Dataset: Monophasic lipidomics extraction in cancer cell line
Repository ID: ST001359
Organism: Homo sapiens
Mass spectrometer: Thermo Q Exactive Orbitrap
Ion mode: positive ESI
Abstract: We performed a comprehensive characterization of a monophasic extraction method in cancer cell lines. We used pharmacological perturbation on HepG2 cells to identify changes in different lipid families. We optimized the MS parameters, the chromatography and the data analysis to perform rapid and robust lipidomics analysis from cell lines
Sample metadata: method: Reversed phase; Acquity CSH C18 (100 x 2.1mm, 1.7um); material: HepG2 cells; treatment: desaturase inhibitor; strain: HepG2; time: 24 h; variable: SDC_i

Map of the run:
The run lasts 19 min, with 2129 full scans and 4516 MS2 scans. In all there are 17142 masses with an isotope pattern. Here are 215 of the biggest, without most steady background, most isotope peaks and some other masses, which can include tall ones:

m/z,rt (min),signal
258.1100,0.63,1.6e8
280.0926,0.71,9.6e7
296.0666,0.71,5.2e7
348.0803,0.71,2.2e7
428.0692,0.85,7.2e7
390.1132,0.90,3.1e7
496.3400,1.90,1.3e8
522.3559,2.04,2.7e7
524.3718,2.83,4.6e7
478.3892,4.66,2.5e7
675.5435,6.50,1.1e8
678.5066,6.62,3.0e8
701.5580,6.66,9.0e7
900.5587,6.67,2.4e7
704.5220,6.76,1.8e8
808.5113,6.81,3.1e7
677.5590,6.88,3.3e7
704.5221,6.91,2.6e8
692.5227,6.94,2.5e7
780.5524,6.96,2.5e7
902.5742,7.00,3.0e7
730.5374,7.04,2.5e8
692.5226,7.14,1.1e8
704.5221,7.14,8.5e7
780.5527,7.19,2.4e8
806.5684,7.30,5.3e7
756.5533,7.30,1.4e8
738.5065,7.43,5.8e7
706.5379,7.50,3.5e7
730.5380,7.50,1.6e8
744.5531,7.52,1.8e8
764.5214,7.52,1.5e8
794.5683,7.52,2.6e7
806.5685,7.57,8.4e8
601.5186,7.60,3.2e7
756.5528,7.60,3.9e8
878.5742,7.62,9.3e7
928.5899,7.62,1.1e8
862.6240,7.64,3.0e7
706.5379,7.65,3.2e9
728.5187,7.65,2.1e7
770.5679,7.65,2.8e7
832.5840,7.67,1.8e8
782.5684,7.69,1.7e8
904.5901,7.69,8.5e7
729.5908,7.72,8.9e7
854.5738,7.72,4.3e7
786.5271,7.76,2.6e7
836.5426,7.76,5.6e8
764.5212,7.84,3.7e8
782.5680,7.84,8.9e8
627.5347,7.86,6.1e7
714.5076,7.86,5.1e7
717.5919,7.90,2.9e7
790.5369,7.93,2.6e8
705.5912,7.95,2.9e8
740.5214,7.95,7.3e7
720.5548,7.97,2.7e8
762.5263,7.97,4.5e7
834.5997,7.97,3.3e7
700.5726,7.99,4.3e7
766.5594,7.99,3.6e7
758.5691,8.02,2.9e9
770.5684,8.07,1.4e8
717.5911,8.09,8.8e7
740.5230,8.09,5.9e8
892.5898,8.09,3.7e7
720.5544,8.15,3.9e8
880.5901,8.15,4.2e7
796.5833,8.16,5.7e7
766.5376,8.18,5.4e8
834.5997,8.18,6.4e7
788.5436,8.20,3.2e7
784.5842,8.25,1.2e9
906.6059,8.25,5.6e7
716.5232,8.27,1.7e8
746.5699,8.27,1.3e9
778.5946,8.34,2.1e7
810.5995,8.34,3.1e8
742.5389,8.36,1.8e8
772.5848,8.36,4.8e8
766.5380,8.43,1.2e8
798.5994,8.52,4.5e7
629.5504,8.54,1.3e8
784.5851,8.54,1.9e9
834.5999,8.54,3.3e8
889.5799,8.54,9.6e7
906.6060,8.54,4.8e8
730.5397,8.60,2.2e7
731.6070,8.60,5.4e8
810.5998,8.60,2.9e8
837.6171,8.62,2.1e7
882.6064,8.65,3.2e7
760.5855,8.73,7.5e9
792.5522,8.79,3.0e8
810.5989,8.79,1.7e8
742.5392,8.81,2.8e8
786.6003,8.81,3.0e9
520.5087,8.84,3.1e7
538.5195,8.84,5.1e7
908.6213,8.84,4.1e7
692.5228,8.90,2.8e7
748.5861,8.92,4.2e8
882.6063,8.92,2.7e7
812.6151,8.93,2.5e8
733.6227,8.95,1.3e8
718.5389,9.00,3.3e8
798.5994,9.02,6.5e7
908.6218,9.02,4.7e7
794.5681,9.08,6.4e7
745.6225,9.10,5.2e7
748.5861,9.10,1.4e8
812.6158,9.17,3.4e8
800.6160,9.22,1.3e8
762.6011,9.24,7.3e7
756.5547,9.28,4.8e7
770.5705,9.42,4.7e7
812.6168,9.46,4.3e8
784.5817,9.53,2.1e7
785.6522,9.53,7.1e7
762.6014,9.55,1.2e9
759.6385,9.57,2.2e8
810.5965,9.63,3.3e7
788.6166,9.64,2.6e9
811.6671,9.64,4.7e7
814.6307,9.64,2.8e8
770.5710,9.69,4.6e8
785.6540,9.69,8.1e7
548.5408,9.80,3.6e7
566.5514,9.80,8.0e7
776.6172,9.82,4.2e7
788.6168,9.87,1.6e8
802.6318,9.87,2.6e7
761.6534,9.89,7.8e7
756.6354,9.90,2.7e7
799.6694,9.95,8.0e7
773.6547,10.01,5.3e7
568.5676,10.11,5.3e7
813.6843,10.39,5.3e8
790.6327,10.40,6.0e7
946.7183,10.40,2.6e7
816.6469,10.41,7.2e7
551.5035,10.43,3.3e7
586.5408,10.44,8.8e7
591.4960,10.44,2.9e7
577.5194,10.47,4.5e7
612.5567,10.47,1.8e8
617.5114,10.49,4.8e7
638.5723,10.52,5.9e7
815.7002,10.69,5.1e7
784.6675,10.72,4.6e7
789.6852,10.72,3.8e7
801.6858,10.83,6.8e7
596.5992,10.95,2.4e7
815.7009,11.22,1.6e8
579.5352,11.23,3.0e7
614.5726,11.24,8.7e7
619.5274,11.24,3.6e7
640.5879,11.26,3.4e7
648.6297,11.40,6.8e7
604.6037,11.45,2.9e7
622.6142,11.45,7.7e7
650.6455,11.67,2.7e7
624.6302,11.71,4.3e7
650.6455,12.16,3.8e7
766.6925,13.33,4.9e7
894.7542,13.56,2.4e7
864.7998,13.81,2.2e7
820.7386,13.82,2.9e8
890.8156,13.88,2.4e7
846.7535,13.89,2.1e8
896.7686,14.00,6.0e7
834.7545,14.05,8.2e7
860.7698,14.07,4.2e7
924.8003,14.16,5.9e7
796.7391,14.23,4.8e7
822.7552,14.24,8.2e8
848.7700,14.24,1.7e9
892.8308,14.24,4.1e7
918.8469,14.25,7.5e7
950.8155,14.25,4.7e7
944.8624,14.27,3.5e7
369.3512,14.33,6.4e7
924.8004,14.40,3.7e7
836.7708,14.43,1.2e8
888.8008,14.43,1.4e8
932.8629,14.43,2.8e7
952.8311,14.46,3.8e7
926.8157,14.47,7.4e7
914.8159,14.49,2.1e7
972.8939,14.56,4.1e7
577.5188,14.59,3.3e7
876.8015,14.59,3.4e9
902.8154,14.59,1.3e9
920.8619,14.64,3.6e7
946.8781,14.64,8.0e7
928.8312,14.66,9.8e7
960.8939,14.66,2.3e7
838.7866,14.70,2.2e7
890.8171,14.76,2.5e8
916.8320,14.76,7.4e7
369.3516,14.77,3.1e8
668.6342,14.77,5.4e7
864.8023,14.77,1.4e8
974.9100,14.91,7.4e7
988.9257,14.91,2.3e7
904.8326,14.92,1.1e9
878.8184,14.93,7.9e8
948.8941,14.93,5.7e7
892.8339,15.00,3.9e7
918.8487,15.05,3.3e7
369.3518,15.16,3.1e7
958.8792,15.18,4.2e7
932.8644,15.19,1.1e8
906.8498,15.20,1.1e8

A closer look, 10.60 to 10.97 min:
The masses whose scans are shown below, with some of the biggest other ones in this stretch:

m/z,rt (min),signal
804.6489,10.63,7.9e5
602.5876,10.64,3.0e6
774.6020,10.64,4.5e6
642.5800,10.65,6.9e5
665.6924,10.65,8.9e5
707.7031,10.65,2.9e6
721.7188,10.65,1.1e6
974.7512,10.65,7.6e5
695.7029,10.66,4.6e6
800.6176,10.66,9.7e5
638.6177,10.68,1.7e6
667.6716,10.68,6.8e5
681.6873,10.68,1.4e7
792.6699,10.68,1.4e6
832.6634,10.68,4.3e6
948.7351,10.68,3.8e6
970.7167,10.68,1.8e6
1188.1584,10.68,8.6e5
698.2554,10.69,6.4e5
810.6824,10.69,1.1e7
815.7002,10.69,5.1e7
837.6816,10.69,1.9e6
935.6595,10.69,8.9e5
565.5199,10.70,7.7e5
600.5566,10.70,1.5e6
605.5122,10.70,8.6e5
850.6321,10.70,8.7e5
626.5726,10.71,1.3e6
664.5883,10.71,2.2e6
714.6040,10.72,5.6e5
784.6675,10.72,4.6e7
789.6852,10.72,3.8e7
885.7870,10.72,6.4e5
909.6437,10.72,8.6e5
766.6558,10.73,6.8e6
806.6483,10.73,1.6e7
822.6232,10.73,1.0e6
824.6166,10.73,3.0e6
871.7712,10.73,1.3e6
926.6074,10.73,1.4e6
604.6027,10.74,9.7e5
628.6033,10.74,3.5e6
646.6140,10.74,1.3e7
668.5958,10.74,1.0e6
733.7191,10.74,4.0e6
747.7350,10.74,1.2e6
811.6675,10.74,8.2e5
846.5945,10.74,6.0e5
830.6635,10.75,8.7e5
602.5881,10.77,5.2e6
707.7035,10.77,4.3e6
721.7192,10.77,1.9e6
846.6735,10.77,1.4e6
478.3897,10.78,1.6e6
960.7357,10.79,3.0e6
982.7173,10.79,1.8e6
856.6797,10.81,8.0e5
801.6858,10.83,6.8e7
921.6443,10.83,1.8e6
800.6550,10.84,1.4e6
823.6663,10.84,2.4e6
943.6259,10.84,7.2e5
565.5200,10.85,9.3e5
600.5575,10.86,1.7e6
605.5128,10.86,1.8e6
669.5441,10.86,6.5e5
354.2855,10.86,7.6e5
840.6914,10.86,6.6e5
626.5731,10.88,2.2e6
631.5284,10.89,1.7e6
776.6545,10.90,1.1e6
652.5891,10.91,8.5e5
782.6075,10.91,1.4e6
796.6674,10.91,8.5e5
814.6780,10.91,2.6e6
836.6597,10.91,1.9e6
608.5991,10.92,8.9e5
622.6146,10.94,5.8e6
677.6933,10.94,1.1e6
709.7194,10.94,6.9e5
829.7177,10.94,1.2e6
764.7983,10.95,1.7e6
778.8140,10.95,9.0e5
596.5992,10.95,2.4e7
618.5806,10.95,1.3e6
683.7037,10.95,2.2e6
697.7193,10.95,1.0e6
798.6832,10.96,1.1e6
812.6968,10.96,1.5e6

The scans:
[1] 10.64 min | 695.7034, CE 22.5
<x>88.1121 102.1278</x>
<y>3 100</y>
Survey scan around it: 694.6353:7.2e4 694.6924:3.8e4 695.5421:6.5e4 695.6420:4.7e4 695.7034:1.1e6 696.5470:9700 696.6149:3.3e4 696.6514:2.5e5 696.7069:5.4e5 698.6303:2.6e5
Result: By mass alone: 102.1278 C6H16N+. Formula candidates: C44H91N2O3+ 0.86. If right, neutral C44H90N2O3, [M+H]+. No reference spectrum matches.

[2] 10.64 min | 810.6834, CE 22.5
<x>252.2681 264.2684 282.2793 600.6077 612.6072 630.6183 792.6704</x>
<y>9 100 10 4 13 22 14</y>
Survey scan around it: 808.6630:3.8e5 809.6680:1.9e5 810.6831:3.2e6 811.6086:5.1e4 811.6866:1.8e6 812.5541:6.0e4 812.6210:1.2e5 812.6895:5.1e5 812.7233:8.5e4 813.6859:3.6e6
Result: HexCer 18:1;O2/24:1, C48H91NO8, [M+H]+; hexosylceramide by its class-specific fragments. Double-bond positions are not determined.
Peak formulas, by exact mass:
- m/z 252.2681 C17H34N+
- m/z 264.2684 C18H34N+
- m/z 282.2793 C18H36NO+
- m/z 612.6072 C42H78NO+
- m/z 630.6183 C42H80NO2+
- m/z 792.6704 C48H90NO7+ loss of H2O

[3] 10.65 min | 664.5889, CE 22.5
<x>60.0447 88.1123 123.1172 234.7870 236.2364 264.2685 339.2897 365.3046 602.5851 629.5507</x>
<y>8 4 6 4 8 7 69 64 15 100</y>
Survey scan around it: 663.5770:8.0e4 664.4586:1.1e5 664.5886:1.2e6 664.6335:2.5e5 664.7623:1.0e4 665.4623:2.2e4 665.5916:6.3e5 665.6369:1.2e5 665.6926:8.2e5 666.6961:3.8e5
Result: diacylglycerol; DG 18:1_20:2; C41H74O5; [M+NH4]+.
Peak formulas, by exact mass:
- m/z 60.0447 C2H6NO+
- m/z 88.1123 C5H14N+
- m/z 123.1172 C9H15+
- m/z 236.2364 C16H30N+
- m/z 264.2685 C18H34N+
- m/z 339.2897 C21H39O3+
- m/z 365.3046 C23H41O3+
- m/z 602.5851 C40H76NO2+ loss of CH2O3
- m/z 629.5507 C41H73O4+ loss of H2O + NH3

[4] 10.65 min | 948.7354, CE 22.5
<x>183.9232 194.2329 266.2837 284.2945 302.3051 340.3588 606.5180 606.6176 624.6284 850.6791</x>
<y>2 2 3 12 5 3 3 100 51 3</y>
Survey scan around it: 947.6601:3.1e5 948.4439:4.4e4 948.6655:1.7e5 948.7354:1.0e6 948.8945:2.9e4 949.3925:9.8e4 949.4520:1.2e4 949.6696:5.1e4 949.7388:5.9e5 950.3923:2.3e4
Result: A weak lead: Hex2Cer 40:0;O2, C52H101NO13, [M+H]+.
Peak formulas, by exact mass:
- m/z 284.2945 C18H38NO+
- m/z 302.3051 C18H40NO2+
- m/z 606.6176 C40H80NO2+
- m/z 624.6284 C40H82NO3+

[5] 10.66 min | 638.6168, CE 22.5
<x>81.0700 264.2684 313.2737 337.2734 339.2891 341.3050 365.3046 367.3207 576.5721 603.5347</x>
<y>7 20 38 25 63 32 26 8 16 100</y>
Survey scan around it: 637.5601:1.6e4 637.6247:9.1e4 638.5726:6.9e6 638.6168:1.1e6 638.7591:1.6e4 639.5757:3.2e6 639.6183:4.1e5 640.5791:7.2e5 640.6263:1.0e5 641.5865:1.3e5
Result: By mass alone: 81.0700 C6H9+. No confident formula. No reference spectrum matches. The spectrum may be mixed.

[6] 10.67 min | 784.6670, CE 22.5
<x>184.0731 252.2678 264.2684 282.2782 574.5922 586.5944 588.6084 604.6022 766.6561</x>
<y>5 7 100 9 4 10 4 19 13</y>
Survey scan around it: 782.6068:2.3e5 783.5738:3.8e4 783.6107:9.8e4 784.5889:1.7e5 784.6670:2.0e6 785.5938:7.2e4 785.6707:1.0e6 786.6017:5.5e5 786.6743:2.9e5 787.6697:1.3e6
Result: Fragments are those of a hexosylceramide. Mass fits HexCer 18:1;O2/22:0, C46H89NO8, as [M+H]+. Double-bond positions are not determined.
Peak formulas, by exact mass:
- m/z 252.2678 C17H34N+
- m/z 264.2684 C18H34N+
- m/z 282.2782 C18H36NO+
- m/z 586.5944 C40H76NO+
- m/z 588.6084 C40H78NO+
- m/z 604.6022 C40H78NO2+
- m/z 766.6561 C46H88NO7+ loss of H2O

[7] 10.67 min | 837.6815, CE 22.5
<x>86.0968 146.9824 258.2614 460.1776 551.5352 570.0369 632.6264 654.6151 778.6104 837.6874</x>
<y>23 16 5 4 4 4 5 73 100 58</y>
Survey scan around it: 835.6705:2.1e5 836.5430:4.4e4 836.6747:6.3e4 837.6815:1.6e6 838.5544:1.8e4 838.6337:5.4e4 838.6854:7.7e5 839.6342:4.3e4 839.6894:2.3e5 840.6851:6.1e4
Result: Likely the lipid SM 42:1;O2 (C47H95N2O6P, [M+Na]+).
Peak formulas, by exact mass:
- m/z 86.0968 C5H12N+
- m/z 146.9824 C2H5NaO4P+
- m/z 778.6104 C44H86NNaO6P+ loss of C3H9N
- m/z 837.6874 precursor

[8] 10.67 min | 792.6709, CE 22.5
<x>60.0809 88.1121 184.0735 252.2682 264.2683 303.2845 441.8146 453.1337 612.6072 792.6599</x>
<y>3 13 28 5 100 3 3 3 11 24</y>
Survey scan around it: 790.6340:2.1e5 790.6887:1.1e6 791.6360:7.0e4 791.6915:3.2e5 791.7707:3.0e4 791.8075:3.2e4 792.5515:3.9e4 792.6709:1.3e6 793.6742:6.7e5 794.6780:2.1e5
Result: Elutes with scan 2, and the two masses fit one molecule, C48H91NO8, as [M+H]+ there and [M+H-H2O]+ here. That would make the ion C48H90NO7+.
Peak formulas, by exact mass:
- m/z 88.1121 C5H14N+
- m/z 252.2682 C17H34N+
- m/z 264.2683 C18H34N+
- m/z 612.6072 C42H78NO+

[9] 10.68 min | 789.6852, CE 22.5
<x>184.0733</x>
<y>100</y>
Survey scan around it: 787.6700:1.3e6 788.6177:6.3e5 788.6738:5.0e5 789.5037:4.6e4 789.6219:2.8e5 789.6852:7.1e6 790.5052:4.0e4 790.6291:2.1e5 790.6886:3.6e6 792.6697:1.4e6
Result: C45H94N2O6P+; most likely C45H93N2O6P as [M+H]+. No structure assigned. Likely class: Sphingolipids.
Peak formulas, by exact mass:
- m/z 184.0733 C5H15NO4P+

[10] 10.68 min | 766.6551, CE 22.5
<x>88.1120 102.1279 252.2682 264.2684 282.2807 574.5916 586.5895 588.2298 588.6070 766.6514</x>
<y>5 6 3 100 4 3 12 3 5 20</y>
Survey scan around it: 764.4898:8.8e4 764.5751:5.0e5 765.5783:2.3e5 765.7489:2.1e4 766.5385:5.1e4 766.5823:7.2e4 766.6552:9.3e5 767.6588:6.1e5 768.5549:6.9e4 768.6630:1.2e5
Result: Comes out with scan 6, and the two masses fit one molecule, C46H89NO8, as [M+H]+ there and [M+H-H2O]+ here. So this ion is probably C46H88NO7+.
Peak formulas, by exact mass:
- m/z 88.1120 C5H14N+
- m/z 102.1279 C6H16N+
- m/z 264.2684 C18H34N+
- m/z 282.2807 C18H36NO+
- m/z 586.5895 C40H76NO+
- m/z 588.6070 C40H78NO+
- m/z 766.6514 precursor

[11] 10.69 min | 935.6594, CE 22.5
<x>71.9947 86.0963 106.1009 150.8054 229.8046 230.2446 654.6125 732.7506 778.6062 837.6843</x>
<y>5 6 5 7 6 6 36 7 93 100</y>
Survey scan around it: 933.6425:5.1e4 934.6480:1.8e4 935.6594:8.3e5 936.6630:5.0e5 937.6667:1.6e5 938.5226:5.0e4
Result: Neutral losses: H3PO4 to 837.6843. By mass alone: 86.0963 C5H12N+. No confident formula. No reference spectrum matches.

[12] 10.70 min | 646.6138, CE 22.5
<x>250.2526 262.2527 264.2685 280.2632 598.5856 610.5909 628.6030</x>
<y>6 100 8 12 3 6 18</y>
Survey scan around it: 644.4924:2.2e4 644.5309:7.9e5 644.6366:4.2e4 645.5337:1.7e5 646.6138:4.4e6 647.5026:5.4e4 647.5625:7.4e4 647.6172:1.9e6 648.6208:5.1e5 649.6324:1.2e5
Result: C42H80NO3+; most likely C42H79NO3 as [M+H]+. No structure assigned. Likely class: Fatty Acyls.
Peak formulas, by exact mass:
- m/z 250.2526 C17H32N+
- m/z 262.2527 C18H32N+
- m/z 264.2685 C18H34N+
- m/z 280.2632 C18H34NO+
- m/z 610.5909 C42H76NO+ loss of 2 H2O
- m/z 628.6030 C42H78NO2+ loss of H2O

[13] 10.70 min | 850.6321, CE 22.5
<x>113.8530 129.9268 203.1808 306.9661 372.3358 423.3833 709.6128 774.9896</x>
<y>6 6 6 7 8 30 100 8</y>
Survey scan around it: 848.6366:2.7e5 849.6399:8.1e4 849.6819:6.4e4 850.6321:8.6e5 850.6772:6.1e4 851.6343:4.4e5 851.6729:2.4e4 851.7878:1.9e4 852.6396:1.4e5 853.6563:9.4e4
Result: Lipid: PE 44:5 (C49H88NO8P, [M+H]+). Only the total of carbons and double bonds is known.
Peak formulas, by exact mass:
- m/z 423.3833 C27H51O3+
- m/z 709.6128 C47H81O4+

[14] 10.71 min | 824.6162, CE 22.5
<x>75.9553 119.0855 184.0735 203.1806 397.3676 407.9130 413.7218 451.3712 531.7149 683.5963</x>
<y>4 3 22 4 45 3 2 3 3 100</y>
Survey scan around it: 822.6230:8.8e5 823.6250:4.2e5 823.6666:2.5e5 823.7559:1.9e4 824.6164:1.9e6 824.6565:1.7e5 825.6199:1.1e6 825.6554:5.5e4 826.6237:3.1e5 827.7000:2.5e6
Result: The ion is C47H87NO8P+. Likely class: Glycerophospholipids.
Peak formulas, by exact mass:
- m/z 184.0735 C5H15NO4P+
- m/z 397.3676 C25H49O3+
- m/z 683.5963 C45H79O4+

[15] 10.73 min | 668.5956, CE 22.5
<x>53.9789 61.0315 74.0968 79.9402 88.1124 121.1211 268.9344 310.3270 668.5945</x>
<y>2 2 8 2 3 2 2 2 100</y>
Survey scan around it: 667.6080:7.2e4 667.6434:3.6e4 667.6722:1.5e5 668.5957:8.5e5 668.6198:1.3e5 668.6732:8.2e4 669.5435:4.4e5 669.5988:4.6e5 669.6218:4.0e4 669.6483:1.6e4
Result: Appears at about the same time as scan 12, and the two masses fit one molecule, C42H79NO3, as [M+H]+ there and [M+Na]+ here. That would make the ion C42H79NNaO3+.

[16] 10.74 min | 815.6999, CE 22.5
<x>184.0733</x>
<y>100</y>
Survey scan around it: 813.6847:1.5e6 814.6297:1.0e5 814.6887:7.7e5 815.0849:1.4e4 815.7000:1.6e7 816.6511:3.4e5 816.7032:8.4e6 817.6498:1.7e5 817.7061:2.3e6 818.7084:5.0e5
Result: Elutes with scan 7, and together they fit one molecule, C47H95N2O6P, as [M+Na]+ there and [M+H]+ here. That would make the ion C47H96N2O6P+.
Peak formulas, by exact mass:
- m/z 184.0733 C5H15NO4P+

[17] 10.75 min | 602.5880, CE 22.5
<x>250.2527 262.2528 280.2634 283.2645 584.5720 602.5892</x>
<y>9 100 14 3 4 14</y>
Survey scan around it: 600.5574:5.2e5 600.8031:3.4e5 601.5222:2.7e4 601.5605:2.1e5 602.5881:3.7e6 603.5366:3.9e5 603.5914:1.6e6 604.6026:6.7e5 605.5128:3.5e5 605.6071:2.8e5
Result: The ion is C40H76NO2+. Likely class: Fatty Acyls.
Peak formulas, by exact mass:
- m/z 250.2527 C17H32N+
- m/z 262.2528 C18H32N+
- m/z 280.2634 C18H34NO+
- m/z 602.5892 precursor

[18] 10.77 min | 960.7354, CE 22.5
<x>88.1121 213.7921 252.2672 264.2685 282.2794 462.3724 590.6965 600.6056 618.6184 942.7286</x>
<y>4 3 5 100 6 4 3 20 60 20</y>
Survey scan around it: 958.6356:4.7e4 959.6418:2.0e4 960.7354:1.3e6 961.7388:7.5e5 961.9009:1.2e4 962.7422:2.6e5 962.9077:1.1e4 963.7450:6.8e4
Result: C53H102NO13+; most likely C53H101NO13 as [M+H]+. No structure assigned. Likely class: Sphingolipids.
Peak formulas, by exact mass:
- m/z 252.2672 C17H34N+
- m/z 264.2685 C18H34N+
- m/z 282.2794 C18H36NO+
- m/z 600.6056 C41H78NO+
- m/z 618.6184 C41H80NO2+
- m/z 942.7286 C53H100NO12+ loss of H2O

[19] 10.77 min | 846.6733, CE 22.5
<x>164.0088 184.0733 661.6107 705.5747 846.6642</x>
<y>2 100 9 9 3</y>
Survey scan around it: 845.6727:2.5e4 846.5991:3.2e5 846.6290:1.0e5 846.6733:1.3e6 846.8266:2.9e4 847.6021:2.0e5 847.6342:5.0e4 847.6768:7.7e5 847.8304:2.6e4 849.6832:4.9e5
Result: Ion formula probably C49H94NNaO6P+. This ion alone may not settle the call.

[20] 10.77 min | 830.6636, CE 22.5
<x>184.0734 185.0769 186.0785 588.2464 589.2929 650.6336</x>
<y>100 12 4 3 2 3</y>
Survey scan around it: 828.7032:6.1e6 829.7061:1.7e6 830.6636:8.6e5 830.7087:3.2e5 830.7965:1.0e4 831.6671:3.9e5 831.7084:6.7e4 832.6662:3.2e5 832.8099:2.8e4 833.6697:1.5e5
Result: phosphatidylcholine; PC 39:1; C47H92NO8P; [M+H]+. Sum composition; the individual chains are not resolved.
Peak formulas, by exact mass:
- m/z 184.0734 C5H15NO4P+

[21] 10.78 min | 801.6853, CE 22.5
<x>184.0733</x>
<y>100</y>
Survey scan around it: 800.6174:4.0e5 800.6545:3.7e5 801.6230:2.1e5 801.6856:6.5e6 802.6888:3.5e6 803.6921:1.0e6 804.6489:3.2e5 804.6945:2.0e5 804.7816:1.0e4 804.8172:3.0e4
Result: Likely the lipid SM 41:1;O2 (C46H93N2O6P, [M+H]+).
Peak formulas, by exact mass:
- m/z 184.0733 C5H15NO4P+

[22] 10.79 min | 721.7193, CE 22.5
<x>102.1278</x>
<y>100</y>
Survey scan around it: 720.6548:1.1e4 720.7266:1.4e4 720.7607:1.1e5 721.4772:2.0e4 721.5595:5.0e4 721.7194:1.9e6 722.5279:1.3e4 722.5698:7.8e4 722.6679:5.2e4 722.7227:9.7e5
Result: By mass alone: 102.1278 C6H16N+. Formula candidates: C46H93N2O3+ 0.29. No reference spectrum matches.

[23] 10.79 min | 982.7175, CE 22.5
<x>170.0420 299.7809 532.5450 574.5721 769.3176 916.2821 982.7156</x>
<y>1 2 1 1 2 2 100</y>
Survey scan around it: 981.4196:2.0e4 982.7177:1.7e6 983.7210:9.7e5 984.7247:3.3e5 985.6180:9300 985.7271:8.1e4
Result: Appears at about the same time as scan 18, and the two masses fit one molecule, C53H101NO13, as [M+H]+ there and [M+Na]+ here. So this ion is probably C53H101NNaO13+.

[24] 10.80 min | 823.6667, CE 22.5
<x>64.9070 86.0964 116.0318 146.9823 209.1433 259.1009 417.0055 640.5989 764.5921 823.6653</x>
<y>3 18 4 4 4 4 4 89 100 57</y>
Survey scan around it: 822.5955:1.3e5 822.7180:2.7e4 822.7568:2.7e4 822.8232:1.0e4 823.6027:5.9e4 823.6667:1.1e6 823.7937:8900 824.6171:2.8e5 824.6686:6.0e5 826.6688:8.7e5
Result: Appears at about the same time as scan 21, and together they fit one molecule, C46H93N2O6P, as [M+H]+ there and [M+Na]+ here. That would make the ion C46H93N2NaO6P+.
Peak formulas, by exact mass:
- m/z 86.0964 C5H12N+
- m/z 764.5921 C43H84NNaO6P+ loss of C3H9N
- m/z 823.6653 precursor

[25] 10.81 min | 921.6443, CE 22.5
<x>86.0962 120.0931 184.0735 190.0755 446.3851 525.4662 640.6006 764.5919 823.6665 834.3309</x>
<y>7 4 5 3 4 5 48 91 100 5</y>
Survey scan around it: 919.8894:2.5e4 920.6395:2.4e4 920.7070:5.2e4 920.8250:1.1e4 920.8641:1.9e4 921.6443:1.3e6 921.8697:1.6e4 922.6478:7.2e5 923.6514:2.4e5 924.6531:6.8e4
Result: Neutral losses: H3PO4 to 823.6665. By mass alone: 86.0962 C5H12N+. No confident formula. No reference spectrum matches.

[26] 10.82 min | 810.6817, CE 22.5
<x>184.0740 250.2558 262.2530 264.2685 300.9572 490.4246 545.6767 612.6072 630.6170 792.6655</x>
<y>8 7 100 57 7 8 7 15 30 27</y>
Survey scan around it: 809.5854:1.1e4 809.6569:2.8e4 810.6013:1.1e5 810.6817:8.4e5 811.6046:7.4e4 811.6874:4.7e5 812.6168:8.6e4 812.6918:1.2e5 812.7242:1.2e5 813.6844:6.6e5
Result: [M+H]+ of HexCer 42:2;O2, C48H91NO8 (rule-based lipid annotation).
Peak formulas, by exact mass:
- m/z 262.2530 C18H32N+
- m/z 264.2685 C18H34N+
- m/z 490.4246 C31H56NO3+
- m/z 612.6072 C42H78NO+
- m/z 630.6170 C42H80NO2+

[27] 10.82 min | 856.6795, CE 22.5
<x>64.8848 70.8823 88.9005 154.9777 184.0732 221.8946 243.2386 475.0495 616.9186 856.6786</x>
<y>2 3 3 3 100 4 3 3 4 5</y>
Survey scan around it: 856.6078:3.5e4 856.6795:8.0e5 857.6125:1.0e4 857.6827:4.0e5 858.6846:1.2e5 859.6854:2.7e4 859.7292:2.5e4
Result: Ion formula probably C49H95NO8P+. Likely class: Glycerophospholipids.
Peak formulas, by exact mass:
- m/z 184.0732 C5H15NO4P+
- m/z 856.6786 precursor

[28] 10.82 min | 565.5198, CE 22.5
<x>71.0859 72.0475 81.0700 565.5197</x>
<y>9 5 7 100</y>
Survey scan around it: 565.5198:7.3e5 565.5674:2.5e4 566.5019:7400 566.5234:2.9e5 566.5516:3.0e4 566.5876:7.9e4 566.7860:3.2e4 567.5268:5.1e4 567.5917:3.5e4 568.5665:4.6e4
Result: The ion is C36H69O4+.
Peak formulas, by exact mass:
- m/z 71.0859 C5H11+
- m/z 81.0700 C6H9+
- m/z 565.5197 precursor

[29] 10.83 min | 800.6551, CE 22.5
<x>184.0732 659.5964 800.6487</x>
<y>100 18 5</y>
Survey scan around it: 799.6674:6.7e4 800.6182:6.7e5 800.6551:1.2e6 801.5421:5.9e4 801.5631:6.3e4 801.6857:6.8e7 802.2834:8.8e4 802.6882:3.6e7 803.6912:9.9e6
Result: [M+H]+ of PC O-38:2, C46H90NO7P (rule-based lipid annotation).
Peak formulas, by exact mass:
- m/z 184.0732 C5H15NO4P+
- m/z 659.5964 C43H79O4+
- m/z 800.6487 precursor

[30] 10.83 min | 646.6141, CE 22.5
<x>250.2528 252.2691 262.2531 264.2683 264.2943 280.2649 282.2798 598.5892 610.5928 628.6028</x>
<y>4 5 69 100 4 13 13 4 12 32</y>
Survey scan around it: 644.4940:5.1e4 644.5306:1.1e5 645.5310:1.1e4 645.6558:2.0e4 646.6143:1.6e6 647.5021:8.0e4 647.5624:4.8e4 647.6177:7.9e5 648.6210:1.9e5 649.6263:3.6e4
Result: Lipid: Cer 42:3;O2 (C42H79NO3, [M+H]+). Sum composition; the individual chains are not resolved.
Peak formulas, by exact mass:
- m/z 252.2691 C17H34N+
- m/z 262.2531 C18H32N+
- m/z 264.2683 C18H34N+
- m/z 280.2649 C18H34NO+
- m/z 282.2798 C18H36NO+
- m/z 610.5928 C42H76NO+ loss of 2 H2O
- m/z 628.6028 C42H78NO2+ loss of H2O

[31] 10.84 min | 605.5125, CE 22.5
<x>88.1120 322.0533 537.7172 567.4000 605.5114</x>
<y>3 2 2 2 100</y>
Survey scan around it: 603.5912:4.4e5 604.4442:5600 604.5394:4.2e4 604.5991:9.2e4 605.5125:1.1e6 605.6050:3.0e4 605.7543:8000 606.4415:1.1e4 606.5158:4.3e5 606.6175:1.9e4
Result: The ion is C36H70NaO5+. This ion alone may not settle the call.

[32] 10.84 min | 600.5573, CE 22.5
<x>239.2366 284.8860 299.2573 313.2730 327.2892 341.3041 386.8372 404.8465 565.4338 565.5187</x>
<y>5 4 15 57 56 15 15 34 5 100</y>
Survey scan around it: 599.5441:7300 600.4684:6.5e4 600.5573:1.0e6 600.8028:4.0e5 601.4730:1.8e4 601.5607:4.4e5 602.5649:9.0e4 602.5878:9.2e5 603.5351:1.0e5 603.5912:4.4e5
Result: Lipid: DG 16:0_17:0 (C36H70O5, [M+NH4]+). The spectrum gives chain length, not branching or attachment site.
Peak formulas, by exact mass:
- m/z 239.2366 C16H31O+
- m/z 299.2573 C18H35O3+
- m/z 313.2730 C19H37O3+
- m/z 327.2892 C20H39O3+
- m/z 341.3041 C21H41O3+
- m/z 565.5187 C36H69O4+ loss of H2O + NH3

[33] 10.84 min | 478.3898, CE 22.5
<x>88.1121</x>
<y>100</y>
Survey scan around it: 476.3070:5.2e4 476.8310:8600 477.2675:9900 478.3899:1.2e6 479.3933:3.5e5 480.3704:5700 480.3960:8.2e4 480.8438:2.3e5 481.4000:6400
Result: The ion is C29H52NO4+.
Peak formulas, by exact mass:
- m/z 88.1121 C5H14N+

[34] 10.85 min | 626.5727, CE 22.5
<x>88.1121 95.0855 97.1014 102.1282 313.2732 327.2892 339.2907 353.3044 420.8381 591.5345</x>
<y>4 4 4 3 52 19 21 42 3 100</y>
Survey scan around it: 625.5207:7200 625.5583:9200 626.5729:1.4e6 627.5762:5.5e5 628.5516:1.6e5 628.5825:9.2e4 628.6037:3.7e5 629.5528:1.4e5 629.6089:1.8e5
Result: Fragments are those of a diacylglycerol. Mass fits DG 35:1, C38H72O5, as [M+NH4]+.
Peak formulas, by exact mass:
- m/z 88.1121 C5H14N+
- m/z 95.0855 C7H11+
- m/z 313.2732 C19H37O3+
- m/z 327.2892 C20H39O3+
- m/z 339.2907 C21H39O3+
- m/z 353.3044 C22H41O3+
- m/z 591.5345 C38H71O4+ loss of H2O + NH3

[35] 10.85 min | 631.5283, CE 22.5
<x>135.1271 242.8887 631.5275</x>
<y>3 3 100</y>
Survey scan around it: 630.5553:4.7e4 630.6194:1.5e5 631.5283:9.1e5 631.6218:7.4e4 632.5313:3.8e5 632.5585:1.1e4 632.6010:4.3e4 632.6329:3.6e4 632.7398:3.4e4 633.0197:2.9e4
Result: Comes out with scan 34, and together they fit one molecule, C38H72O5, as [M+NH4]+ there and [M+Na]+ here. That would make the ion C38H72NaO5+.

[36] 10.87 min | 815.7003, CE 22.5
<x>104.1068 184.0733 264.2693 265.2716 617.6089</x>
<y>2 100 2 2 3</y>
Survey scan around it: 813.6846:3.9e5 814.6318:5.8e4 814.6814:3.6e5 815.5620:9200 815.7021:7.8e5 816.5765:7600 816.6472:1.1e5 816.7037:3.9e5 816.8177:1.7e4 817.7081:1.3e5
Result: Appears at about the same time as scan 7, and together they fit one molecule, C47H95N2O6P, as [M+Na]+ there and [M+H]+ here. SM 42:1;O2, C47H95N2O6P, [M+H]+; sphingomyelin by its class-specific fragments.
Peak formulas, by exact mass:
- m/z 184.0733 C5H15NO4P+

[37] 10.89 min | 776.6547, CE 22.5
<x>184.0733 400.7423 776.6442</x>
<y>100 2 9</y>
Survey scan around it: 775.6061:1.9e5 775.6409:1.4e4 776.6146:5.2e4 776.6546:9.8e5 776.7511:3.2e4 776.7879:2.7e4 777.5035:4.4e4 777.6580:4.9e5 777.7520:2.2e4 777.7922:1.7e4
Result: [M+H]+ of PC O-36:0, C44H90NO7P (rule-based lipid annotation). Only the total of carbons and double bonds is known.
Peak formulas, by exact mass:
- m/z 184.0733 C5H15NO4P+
- m/z 776.6442 precursor

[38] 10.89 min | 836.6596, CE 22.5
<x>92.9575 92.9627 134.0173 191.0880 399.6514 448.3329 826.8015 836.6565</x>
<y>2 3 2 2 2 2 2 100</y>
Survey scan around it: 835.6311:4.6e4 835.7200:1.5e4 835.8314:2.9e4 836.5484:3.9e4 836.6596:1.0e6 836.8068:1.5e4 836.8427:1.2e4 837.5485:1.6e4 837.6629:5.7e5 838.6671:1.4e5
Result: The ion is C47H91NNaO9+. This ion alone may not settle the call.

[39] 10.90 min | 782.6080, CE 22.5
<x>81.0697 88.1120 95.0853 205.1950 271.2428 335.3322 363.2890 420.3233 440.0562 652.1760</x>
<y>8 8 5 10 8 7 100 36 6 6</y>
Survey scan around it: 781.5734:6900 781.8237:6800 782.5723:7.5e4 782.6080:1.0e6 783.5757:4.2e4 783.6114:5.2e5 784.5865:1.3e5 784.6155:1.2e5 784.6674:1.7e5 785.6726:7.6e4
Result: The ion is C45H85NO7P+. Likely class: Glycerophospholipids.
Peak formulas, by exact mass:
- m/z 81.0697 C6H9+
- m/z 88.1120 C5H14N+
- m/z 95.0853 C7H11+
- m/z 205.1950 C15H25+
- m/z 271.2428 C20H31+
- m/z 335.3322 C23H43O+
- m/z 363.2890 C23H39O3+
- m/z 420.3233 C22H47NO4P+

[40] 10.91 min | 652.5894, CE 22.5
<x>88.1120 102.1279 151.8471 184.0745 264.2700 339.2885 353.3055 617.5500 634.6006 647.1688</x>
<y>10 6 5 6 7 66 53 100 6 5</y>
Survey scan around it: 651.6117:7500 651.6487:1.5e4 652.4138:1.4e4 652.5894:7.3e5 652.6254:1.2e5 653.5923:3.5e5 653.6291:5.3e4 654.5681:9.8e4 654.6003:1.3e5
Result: [M+NH4]+ of DG 18:1_19:1, C40H74O5 (rule-based lipid annotation). Chain lengths come from the fragments; sn-positions and double-bond positions are open.
Peak formulas, by exact mass:
- m/z 88.1120 C5H14N+
- m/z 102.1279 C6H16N+
- m/z 264.2700 C18H34N+
- m/z 339.2885 C21H39O3+
- m/z 353.3055 C22H41O3+
- m/z 617.5500 C40H73O4+ loss of H2O + NH3

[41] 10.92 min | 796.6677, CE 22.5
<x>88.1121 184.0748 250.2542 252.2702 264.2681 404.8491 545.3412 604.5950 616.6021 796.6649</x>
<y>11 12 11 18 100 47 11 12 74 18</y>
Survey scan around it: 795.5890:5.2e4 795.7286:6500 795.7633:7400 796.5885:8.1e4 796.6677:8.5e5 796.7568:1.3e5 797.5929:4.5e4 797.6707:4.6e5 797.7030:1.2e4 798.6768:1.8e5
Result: Level 3: HexCer 18:1;O2/23:1 | C47H89NO8 | [M+H]+.
Peak formulas, by exact mass:
- m/z 88.1121 C5H14N+
- m/z 250.2542 C17H32N+
- m/z 264.2681 C18H34N+
- m/z 604.5950 C44H76+•
- m/z 616.6021 C41H78NO2+
- m/z 796.6649 precursor

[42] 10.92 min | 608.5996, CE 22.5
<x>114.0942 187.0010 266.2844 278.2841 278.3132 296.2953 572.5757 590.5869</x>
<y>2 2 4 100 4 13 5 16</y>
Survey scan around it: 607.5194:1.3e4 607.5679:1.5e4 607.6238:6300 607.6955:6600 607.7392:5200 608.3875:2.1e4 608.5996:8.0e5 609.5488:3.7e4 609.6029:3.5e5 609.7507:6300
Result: C39H78NO3+; most likely C39H77NO3 as [M+H]+. No structure assigned. Likely class: Sphingolipids.
Peak formulas, by exact mass:
- m/z 278.2841 C19H36N+
- m/z 296.2953 C19H38NO+
- m/z 572.5757 C39H74NO+ loss of 2 H2O
- m/z 590.5869 C39H76NO2+ loss of H2O

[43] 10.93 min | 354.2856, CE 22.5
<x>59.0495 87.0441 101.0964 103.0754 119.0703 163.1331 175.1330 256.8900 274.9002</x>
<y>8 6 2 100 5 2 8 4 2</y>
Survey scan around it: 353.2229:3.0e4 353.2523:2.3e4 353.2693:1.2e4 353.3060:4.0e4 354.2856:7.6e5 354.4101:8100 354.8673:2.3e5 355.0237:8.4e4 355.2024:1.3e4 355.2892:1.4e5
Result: C17H40NO6+; most likely C17H36O6 as [M+NH4]+. No structure assigned. Likely class: Organooxygen compounds.
Structure candidates for C17H36O6 [M+NH4]+, most likely first:
- CCCCOCCOCCOCOCCOCCOCCCC: 24%
- other: 76%
Peak formulas, by exact mass:
- m/z 59.0495 C3H7O+
- m/z 87.0441 C4H7O2+
- m/z 103.0754 C5H11O2+
- m/z 119.0703 C5H11O3+
- m/z 175.1330 C9H19O3+

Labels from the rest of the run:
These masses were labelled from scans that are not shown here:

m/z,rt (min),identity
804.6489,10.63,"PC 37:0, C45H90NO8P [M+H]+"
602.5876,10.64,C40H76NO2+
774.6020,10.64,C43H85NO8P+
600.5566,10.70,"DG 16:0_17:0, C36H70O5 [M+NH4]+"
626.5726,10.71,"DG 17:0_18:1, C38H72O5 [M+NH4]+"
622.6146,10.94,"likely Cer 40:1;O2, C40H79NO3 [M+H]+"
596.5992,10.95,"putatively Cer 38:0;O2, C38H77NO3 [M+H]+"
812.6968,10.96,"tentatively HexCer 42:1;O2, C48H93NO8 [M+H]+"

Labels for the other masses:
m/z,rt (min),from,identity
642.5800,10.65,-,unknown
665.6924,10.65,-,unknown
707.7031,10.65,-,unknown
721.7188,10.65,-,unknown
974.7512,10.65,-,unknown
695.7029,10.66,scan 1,unknown
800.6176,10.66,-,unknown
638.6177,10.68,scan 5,unknown
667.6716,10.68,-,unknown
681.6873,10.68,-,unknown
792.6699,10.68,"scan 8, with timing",probably [M+H-H2O]+ of the molecule that gives 810.6824 (HexCer 18:1;O2/24:1)
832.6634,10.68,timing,probably [M+Na]+ of the molecule that gives 810.6824 (HexCer 18:1;O2/24:1)
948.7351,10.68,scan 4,"tentatively Hex2Cer 40:0;O2, C52H101NO13 [M+H]+"
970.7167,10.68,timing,probably [M+Na]+ of the molecule that gives 948.7351 (tentatively Hex2Cer 40:0;O2)
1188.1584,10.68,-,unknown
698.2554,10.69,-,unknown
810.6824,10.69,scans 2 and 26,"HexCer 18:1;O2/24:1, C48H91NO8 [M+H]+"
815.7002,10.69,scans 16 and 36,"SM 42:1;O2, C47H95N2O6P [M+H]+"
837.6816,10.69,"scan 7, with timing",probably [M+Na]+ of the molecule that gives 815.7002 (SM 42:1;O2)
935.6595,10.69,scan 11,unknown
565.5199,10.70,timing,probably [M+H-H2O]+ of the molecule that gives 600.5566 (DG 16:0_17:0)
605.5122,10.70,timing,probably [M+Na]+ of the molecule that gives 600.5566 (DG 16:0_17:0)
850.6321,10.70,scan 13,"PE 44:5, C49H88NO8P [M+H]+"
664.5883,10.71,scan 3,"DG 18:1_20:2, C41H74O5 [M+NH4]+"
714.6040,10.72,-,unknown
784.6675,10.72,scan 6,"HexCer 18:1;O2/22:0, C46H89NO8 [M+H]+"
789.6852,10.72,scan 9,probably C45H93N2O6P [M+H]+
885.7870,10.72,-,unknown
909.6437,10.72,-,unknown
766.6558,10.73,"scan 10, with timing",probably [M+H-H2O]+ of the molecule that gives 784.6675 (HexCer 18:1;O2/22:0)
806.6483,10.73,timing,probably [M+Na]+ of the molecule that gives 784.6675 (HexCer 18:1;O2/22:0)
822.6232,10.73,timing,probably [M+K]+ of the molecule that gives 784.6675 (HexCer 18:1;O2/22:0)
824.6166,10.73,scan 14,C47H87NO8P+
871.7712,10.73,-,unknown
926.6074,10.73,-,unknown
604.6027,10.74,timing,probably an in-source fragment of the molecule that gives 784.6675 (HexCer 18:1;O2/22:0)
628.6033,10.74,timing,probably [M+H-H2O]+ of the molecule that gives 646.6140 (Cer 42:3;O2)
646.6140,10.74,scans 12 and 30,"Cer 42:3;O2, C42H79NO3 [M+H]+"
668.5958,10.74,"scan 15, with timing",probably [M+Na]+ of the molecule that gives 646.6140 (Cer 42:3;O2)
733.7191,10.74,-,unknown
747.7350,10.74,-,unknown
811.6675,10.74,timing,probably [M+Na]+ of the molecule that gives 789.6852 (C45H93N2O6P)
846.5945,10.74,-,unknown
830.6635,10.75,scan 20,"PC 39:1, C47H92NO8P [M+H]+"
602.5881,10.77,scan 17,C40H76NO2+
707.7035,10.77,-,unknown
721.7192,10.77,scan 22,unknown
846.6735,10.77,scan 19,tentatively C49H94NNaO6P+
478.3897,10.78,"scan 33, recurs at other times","C29H52NO4+ (perhaps background, or a peak's tail)"
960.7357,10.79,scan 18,probably C53H101NO13 [M+H]+
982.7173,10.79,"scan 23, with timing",probably [M+Na]+ of the molecule that gives 960.7357 (C53H101NO13)
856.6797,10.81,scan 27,tentatively C49H95NO8P+
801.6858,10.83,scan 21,"likely SM 41:1;O2, C46H93N2O6P [M+H]+"
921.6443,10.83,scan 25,unknown
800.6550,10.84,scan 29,"PC O-38:2, C46H90NO7P [M+H]+"
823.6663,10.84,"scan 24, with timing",probably [M+Na]+ of the molecule that gives 801.6858 (likely SM 41:1;O2)
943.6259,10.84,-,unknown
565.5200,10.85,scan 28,C36H69O4+
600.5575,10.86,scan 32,"DG 16:0_17:0, C36H70O5 [M+NH4]+"
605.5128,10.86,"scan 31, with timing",probably [M+Na]+ of the molecule that gives 600.5575 (DG 16:0_17:0)
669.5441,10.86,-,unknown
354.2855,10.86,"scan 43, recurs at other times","probably C17H36O6 [M+NH4]+ (perhaps background, or a peak's tail)"
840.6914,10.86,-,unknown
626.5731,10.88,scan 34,"DG 35:1, C38H72O5 [M+NH4]+"
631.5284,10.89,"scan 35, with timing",probably [M+Na]+ of the molecule that gives 626.5731 (DG 35:1)
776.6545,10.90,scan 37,"PC O-36:0, C44H90NO7P [M+H]+"
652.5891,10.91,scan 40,"DG 18:1_19:1, C40H74O5 [M+NH4]+"
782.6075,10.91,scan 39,C45H85NO7P+
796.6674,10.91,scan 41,"HexCer 18:1;O2/23:1, C47H89NO8 [M+H]+"
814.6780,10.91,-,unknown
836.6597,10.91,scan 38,probably C47H91NNaO9+
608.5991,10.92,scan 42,probably C39H77NO3 [M+H]+
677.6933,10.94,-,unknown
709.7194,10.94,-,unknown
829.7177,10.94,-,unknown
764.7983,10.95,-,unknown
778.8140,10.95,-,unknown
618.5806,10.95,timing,probably [M+Na]+ of the molecule that gives 596.5992 (putatively Cer 38:0;O2)
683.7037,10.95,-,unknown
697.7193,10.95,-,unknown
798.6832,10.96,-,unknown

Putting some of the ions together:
- At 10.68 min, 2 masses probably come from one molecule, tentatively Hex2Cer 40:0;O2 (C52H101NO13): 948.7351 [M+H]+ and 970.7167 [M+Na]+.
- At 10.69 min, 2 masses probably come from one molecule, SM 42:1;O2 (C47H95N2O6P): 815.7002 [M+H]+ and 837.6816 [M+Na]+.
- At 10.69 min, 3 masses probably come from one molecule, HexCer 18:1;O2/24:1 (C48H91NO8): 810.6824 [M+H]+, 832.6634 [M+Na]+ and 792.6699 [M+H-H2O]+.
- At 10.70 min, 3 masses probably come from one molecule, DG 16:0_17:0 (C36H70O5): 600.5566 [M+NH4]+, 605.5122 [M+Na]+ and 565.5199 [M+H-H2O]+.
- At 10.72 min, 5 masses probably come from one molecule, HexCer 18:1;O2/22:0 (C46H89NO8): 784.6675 [M+H]+, 806.6483 [M+Na]+, 822.6232 [M+K]+, 766.6558 [M+H-H2O]+ and 604.6027 fragment.
- At 10.72 min, 2 masses probably come from one molecule, C45H93N2O6P: 789.6852 [M+H]+ and 811.6675 [M+Na]+.
- At 10.74 min, 3 masses probably come from one molecule, Cer 42:3;O2 (C42H79NO3): 646.6140 [M+H]+, 668.5958 [M+Na]+ and 628.6033 [M+H-H2O]+.
- At 10.79 min, 2 masses probably come from one molecule, C53H101NO13: 960.7357 [M+H]+ and 982.7173 [M+Na]+.
- At 10.83 min, 2 masses probably come from one molecule, likely SM 41:1;O2 (C46H93N2O6P): 801.6858 [M+H]+ and 823.6663 [M+Na]+.
- At 10.86 min, 2 masses probably come from one molecule, DG 16:0_17:0 (C36H70O5): 600.5575 [M+NH4]+ and 605.5128 [M+Na]+.
- At 10.88 min, 2 masses probably come from one molecule, DG 35:1 (C38H72O5): 626.5731 [M+NH4]+ and 631.5284 [M+Na]+.
- At 10.95 min, 2 masses probably come from one molecule, putatively Cer 38:0;O2 (C38H77NO3): 596.5992 [M+H]+ and 618.5806 [M+Na]+.